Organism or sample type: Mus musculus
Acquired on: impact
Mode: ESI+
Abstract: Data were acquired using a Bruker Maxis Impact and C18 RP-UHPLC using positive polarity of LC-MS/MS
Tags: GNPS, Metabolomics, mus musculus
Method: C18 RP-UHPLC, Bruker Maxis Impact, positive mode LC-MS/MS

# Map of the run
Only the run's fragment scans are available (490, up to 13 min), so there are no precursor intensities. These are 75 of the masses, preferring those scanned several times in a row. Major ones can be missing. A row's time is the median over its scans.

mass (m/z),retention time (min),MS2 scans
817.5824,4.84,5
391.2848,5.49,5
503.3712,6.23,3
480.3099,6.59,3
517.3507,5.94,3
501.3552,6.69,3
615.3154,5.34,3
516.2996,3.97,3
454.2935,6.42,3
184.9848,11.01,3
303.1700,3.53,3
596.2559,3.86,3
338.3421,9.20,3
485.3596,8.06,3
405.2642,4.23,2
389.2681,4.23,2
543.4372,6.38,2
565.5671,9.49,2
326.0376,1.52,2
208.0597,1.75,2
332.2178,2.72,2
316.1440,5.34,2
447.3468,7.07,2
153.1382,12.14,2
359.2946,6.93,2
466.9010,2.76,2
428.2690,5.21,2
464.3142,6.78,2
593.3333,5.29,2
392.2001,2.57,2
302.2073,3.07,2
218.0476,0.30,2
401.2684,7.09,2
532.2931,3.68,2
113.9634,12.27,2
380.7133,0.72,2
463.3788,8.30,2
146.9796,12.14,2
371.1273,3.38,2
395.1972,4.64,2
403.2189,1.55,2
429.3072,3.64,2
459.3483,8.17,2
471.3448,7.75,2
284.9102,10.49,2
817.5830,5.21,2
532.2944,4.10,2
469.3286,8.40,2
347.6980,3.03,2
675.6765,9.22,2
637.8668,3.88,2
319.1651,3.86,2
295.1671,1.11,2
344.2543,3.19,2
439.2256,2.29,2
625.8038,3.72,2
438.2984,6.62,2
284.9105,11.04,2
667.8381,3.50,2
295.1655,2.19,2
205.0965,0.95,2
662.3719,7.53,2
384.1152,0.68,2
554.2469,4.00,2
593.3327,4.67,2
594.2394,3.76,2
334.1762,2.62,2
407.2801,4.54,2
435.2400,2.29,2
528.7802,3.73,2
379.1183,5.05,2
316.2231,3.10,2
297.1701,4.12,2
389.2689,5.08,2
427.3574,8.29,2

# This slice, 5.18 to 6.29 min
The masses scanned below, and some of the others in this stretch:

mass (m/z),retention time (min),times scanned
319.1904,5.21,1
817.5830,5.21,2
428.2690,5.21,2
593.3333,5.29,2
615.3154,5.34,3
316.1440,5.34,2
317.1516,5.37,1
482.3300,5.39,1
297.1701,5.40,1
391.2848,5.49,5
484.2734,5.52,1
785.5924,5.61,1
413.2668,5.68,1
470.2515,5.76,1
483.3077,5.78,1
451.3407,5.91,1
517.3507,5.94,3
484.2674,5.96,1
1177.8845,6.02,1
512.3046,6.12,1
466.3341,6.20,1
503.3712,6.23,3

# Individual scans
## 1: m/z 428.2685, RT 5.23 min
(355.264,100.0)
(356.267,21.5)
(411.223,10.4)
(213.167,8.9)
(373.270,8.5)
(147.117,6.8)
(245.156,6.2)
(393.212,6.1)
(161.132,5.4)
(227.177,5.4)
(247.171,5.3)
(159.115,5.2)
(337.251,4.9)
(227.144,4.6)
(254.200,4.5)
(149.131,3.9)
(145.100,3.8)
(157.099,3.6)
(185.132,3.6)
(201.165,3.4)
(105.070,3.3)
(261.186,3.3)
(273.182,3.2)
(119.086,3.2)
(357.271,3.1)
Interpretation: By mass alone: 161.132 C12H17+, 147.117 C11H15+.

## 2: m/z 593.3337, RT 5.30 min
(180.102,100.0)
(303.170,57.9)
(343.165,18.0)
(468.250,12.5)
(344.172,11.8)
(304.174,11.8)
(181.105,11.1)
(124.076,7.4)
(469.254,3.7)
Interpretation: [M+H]+ of C33H44N4O6; best candidate, uncertain: Urobilinogen, CCC1=C(C)C(Cc2[nH]c(Cc3[nH]c(CC4NC(=O)C(C)=C4CC)c(C)c3CCC(=O)O)c(CCC(=O)O)c2C)NC1=O. Confidence 0.69. Likely class: Tetrapyrroles and derivatives.
Structure candidates for C33H44N4O6 [M+H]+, most likely first:
Urobilinogen, CCC1=C(C)C(Cc2[nH]c(Cc3[nH]c(CC4NC(=O)C(C)=C4CC)c(C)c3CCC(=O)O)c(CCC(=O)O)c2C)NC1=O, p=0.69
CCC1=C(C)C(Cc2[nH]c(Cc3[nH]c(CC4NC(=O)C(CC)=C4C)c(C)c3CCC(=O)O)c(CCC(=O)O)c2C)NC1=O, p=0.06
none of these, p=0.25
Fragment ions:
124.076 C7H10NO+
180.102 C10H14NO2+
303.170 C17H23N2O3+
343.165 C19H23N2O4+
344.172 C19H24N2O4+•

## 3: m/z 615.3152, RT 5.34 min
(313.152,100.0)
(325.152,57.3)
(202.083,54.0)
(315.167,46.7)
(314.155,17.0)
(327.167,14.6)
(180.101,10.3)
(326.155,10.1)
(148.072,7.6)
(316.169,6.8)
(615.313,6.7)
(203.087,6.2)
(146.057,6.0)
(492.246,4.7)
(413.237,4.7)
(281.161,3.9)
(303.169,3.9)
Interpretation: Comes out with scan 2, and together they fit one molecule, C33H44N4O6, as [M+H]+ there and [M+Na]+ here. [M+Na]+ of C33H44N4O6; best candidate, uncertain: Urobilinogen, CCC1=C(C)C(Cc2[nH]c(Cc3[nH]c(CC4NC(=O)C(C)=C4CC)c(C)c3CCC(=O)O)c(CCC(=O)O)c2C)NC1=O. Confidence 0.57.
Structure candidates for C33H44N4O6 [M+Na]+, most likely first:
Urobilinogen, CCC1=C(C)C(Cc2[nH]c(Cc3[nH]c(CC4NC(=O)C(C)=C4CC)c(C)c3CCC(=O)O)c(CCC(=O)O)c2C)NC1=O, p=0.57
CCC1=C(C)C(Cc2[nH]c(Cc3[nH]c(CC4NC(=O)C(CC)=C4C)c(C)c3CCC(=O)O)c(CCC(=O)O)c2C)NC1=O, p=0.16
none of these, p=0.27
Fragment ions:
146.057 C7H9NNaO+
180.101 C10H14NO2+
202.083 C10H13NNaO2+
313.152 C16H22N2NaO3+
315.167 C16H24N2NaO3+
325.152 C17H22N2NaO3+
327.167 C17H24N2NaO3+
615.313 C33H44N4NaO6+ precursor

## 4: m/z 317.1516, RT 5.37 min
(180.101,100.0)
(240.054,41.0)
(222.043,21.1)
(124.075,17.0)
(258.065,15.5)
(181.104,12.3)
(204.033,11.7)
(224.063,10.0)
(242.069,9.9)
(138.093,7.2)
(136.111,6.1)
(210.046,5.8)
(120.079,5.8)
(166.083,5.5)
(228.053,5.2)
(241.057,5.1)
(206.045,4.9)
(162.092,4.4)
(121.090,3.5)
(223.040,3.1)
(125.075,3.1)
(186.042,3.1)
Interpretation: By mass alone: 136.111 C9H14N+, 124.075 C7H10NO+.

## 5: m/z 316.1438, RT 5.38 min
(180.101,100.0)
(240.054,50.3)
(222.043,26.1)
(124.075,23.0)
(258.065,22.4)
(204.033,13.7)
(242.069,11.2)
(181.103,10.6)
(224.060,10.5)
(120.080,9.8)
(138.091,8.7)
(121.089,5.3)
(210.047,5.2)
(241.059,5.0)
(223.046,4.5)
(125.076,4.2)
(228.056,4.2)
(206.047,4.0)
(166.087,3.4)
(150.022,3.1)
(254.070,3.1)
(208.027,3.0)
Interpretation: Reads as calcium adduct ion (CaC13H26NO5+). Confidence 0.51.

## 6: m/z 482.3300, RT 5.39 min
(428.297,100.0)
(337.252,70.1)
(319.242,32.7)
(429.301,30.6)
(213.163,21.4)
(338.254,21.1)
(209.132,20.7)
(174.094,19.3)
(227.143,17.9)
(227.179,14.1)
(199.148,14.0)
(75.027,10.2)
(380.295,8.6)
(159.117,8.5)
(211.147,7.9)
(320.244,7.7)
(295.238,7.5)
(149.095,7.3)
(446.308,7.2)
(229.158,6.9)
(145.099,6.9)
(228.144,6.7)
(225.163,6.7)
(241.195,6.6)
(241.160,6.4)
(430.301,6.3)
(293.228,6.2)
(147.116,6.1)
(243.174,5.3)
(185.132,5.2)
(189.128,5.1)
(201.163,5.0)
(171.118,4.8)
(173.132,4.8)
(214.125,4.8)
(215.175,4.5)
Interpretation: [M+H]+ of C27H47NO4S; best candidate, uncertain: CSCCNC(=O)CCC(C)C1CCC2C3C(O)CC4CC(O)CCC4(C)C3CC(O)C12C. Confidence 0.53.
Structure candidates for C27H47NO4S [M+H]+, most likely first:
CSCCNC(=O)CCC(C)C1CCC2C3C(O)CC4CC(O)CCC4(C)C3CC(O)C12C, p=0.53
CSCCNC(=O)CCC(C)C1CCC2C3C(O)C(O)C4CC(O)CCC4(C)C3CCC12C, p=0.09
none of these, p=0.38
Fragment ions:
147.116 C11H15+
149.095 C10H13O+
159.117 C12H15+
173.132 C13H17+
174.094 C8H16NOS+
185.132 C14H17+
199.148 C15H19+
201.163 C15H21+
209.132 C16H17+
211.147 C16H19+
213.163 C16H21+
214.125 C11H20NOS+
225.163 C17H21+
227.143 C16H19O+
227.179 C17H23+
229.158 C16H21O+
241.160 C14H25OS+
241.195 C18H25+
243.174 C17H23O+
293.228 C19H33S+
319.242 C24H31+
337.252 C24H33O+
380.295 C26H38NO+
428.297 C27H42NOS+ loss of 3 H2O
446.308 C27H44NO2S+ loss of 2 H2O

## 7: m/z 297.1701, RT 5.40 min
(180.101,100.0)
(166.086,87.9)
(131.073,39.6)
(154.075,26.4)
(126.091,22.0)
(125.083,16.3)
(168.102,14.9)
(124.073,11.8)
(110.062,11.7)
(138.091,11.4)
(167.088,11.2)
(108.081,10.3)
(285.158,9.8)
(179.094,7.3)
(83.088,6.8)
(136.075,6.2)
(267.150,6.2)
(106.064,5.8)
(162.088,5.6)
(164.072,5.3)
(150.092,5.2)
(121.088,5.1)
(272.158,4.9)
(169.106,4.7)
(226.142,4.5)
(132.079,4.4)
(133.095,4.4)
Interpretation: By mass alone: 150.092 C9H12NO+, 126.091 C7H12NO+, 108.081 C7H10N+.

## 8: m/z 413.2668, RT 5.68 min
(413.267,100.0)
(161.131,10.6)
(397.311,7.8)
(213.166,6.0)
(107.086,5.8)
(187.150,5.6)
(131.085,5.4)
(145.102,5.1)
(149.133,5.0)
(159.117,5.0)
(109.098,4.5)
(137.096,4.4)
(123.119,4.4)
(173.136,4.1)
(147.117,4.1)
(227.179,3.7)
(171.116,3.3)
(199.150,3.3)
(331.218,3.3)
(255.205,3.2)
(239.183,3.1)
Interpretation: [M+Na]+ of C24H38O4; best candidate, uncertain: 12-Ketolithocholic acid, CC(CCC(=O)O)C1CCC2C3CCC4CC(O)CCC4(C)C3CC(=O)C12C. Confidence 0.50. Likely class: Steroids and steroid derivatives. A better scan would help confirm this.
Structure candidates for C24H38O4 [M+Na]+, most likely first:
12-Ketolithocholic acid, CC(CCC(=O)O)C1CCC2C3CCC4CC(O)CCC4(C)C3CC(=O)C12C, p=0.50
3a,7k-chenodeoxy-cholic-acid, CC(CCC(=O)O)C1CCC2C3C(=O)CC4CC(O)CCC4(C)C3CCC12C, p=0.09
7beta-Hydroxy-12-oxo-5beta-cholan-24-oic Acid, CC(CCC(=O)O)C1CCC2C3C(O)CC4CCCCC4(C)C3CC(=O)C12C, p=0.03
none of these, p=0.38
Fragment ions:
107.086 C8H11+
131.085 C10H11+
137.096 C9H13O+
145.102 C11H13+
147.117 C11H15+
149.133 C11H17+
159.117 C12H15+
161.131 C12H17+
171.116 C13H15+
227.179 C17H23+
413.267 C24H38NaO4+ precursor

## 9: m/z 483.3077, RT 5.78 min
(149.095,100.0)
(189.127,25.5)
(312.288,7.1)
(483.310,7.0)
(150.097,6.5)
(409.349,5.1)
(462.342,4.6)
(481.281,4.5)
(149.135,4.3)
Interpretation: Candidate ion formulas, none certain: C25H43N2O7+, score 0.09.

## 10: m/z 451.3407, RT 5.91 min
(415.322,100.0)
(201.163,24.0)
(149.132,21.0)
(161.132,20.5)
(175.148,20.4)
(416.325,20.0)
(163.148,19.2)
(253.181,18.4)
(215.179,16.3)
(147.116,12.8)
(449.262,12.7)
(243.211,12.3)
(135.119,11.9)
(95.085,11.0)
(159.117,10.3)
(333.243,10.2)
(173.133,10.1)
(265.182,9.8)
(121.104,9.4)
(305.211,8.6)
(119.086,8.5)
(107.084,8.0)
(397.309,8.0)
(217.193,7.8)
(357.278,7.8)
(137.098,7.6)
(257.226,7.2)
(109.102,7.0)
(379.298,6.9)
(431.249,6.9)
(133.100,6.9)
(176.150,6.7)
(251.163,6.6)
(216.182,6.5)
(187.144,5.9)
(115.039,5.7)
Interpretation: Tentative composition C27H47O5+. Confidence 0.80. Likely class: Steroids and steroid derivatives.
Fragment ions:
95.085 C7H11+
109.102 C8H13+
115.039 C5H7O3+
133.100 C10H13+
147.116 C11H15+
149.132 C11H17+
159.117 C12H15+
161.132 C12H17+
163.148 C12H19+
173.133 C13H17+
175.148 C13H19+
201.163 C15H21+
215.179 C16H23+
243.211 C18H27+
251.163 C15H23O3+
257.226 C19H29+
305.211 C19H29O3+
357.278 C24H37O2+
379.298 C27H39O+
397.309 C27H41O2+ loss of 3 H2O

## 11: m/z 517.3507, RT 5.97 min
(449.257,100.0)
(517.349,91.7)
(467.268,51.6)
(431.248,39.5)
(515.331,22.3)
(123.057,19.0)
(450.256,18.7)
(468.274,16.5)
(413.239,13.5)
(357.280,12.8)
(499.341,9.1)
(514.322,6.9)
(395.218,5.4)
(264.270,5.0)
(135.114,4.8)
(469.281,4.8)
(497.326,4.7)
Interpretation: Tentative composition C29H50NaO6+. Some main peaks are unassigned, so the spectrum may be mixed.

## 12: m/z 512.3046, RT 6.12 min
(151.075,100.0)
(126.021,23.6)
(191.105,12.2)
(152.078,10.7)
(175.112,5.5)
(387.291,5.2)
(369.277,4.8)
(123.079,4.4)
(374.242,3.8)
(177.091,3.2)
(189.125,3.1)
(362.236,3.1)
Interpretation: Likely formula C27H45NO6S ([M+H]+, ion C27H46NO6S+). Confidence 0.83.
Structure candidates for C27H45NO6S [M+H]+, most likely first:
Cc1c(O)cc2c(c1C)OC(C)(CCCC(C)CCCC(C)CCC(=O)NCCS(=O)(=O)O)CC2 (in silico), p=0.17
none of these, p=0.83
Fragment ions:
123.079 C8H11O+
126.021 C2H8NO3S+
151.075 C9H11O2+
175.112 C12H15O+
369.277 C25H37O2+
387.291 C22H43O3S+

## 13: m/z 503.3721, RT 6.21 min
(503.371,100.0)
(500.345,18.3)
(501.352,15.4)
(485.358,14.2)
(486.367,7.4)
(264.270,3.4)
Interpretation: Tentative composition C29H52NaO5+.

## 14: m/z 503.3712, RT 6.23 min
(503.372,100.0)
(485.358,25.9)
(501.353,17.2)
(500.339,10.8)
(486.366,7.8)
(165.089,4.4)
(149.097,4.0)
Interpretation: Tentative composition C29H52NaO5+. Confidence 0.69.
Structure candidates for C29H52O5 [M+Na]+, most likely first:
CC(C)C(CCO)CCC(C)C1CC(O)C2C1(C)CCC1C3(C)CCC(O)CC3C(O)CC12O, p=0.14
none of these, p=0.86
Fragment ions:
165.089 C8H14NaO2+
485.358 C29H50NaO4+ loss of H2O
486.366 C29H51NaO4+•
503.372 C29H52NaO5+ precursor

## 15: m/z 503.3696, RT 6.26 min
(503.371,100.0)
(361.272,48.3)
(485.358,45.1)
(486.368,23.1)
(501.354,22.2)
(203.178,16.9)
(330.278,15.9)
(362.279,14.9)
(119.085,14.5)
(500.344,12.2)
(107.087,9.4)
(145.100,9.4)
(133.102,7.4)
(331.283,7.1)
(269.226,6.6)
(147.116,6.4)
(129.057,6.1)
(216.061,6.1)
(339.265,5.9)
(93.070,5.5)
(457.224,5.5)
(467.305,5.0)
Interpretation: Neutral losses: H2O to 485.358. By mass alone: 147.116 C11H15+, 119.085 C9H11+, 93.070 C7H9+.

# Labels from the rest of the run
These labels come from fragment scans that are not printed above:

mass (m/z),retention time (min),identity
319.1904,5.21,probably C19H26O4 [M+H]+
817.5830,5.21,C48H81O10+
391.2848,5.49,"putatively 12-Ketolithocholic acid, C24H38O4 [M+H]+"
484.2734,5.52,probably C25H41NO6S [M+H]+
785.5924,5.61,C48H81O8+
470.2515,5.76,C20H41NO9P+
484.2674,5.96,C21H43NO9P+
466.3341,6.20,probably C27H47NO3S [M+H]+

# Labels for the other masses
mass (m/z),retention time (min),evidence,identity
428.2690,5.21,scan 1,unlabelled
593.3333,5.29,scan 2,"tentatively Urobilinogen, C33H44N4O6 [M+H]+"
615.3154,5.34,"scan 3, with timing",probably [M+Na]+ of the molecule that gives 593.3333 (tentatively Urobilinogen)
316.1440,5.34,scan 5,probably a calcium adduct ion
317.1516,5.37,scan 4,unlabelled
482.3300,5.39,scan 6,"tentatively CSCCNC(=O)CCC(C)C1CCC2C3C(O)CC4CC(O)CCC4(C)C3CC(O)C12C, C27H47NO4S [M+H]+"
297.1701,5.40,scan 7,unlabelled
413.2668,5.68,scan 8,"tentatively 12-Ketolithocholic acid, C24H38O4 [M+Na]+"
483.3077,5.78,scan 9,unlabelled
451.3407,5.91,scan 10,tentatively C27H47O5+
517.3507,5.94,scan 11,tentatively C29H50NaO6+ (the spectrum may be mixed)
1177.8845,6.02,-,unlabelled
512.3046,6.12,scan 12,probably C27H45NO6S [M+H]+
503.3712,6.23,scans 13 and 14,tentatively C29H52NaO5+

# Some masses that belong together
- At 5.29 min, 2 masses probably come from one molecule, tentatively Urobilinogen (C33H44N4O6): 593.3333 [M+H]+ and 615.3154 [M+Na]+.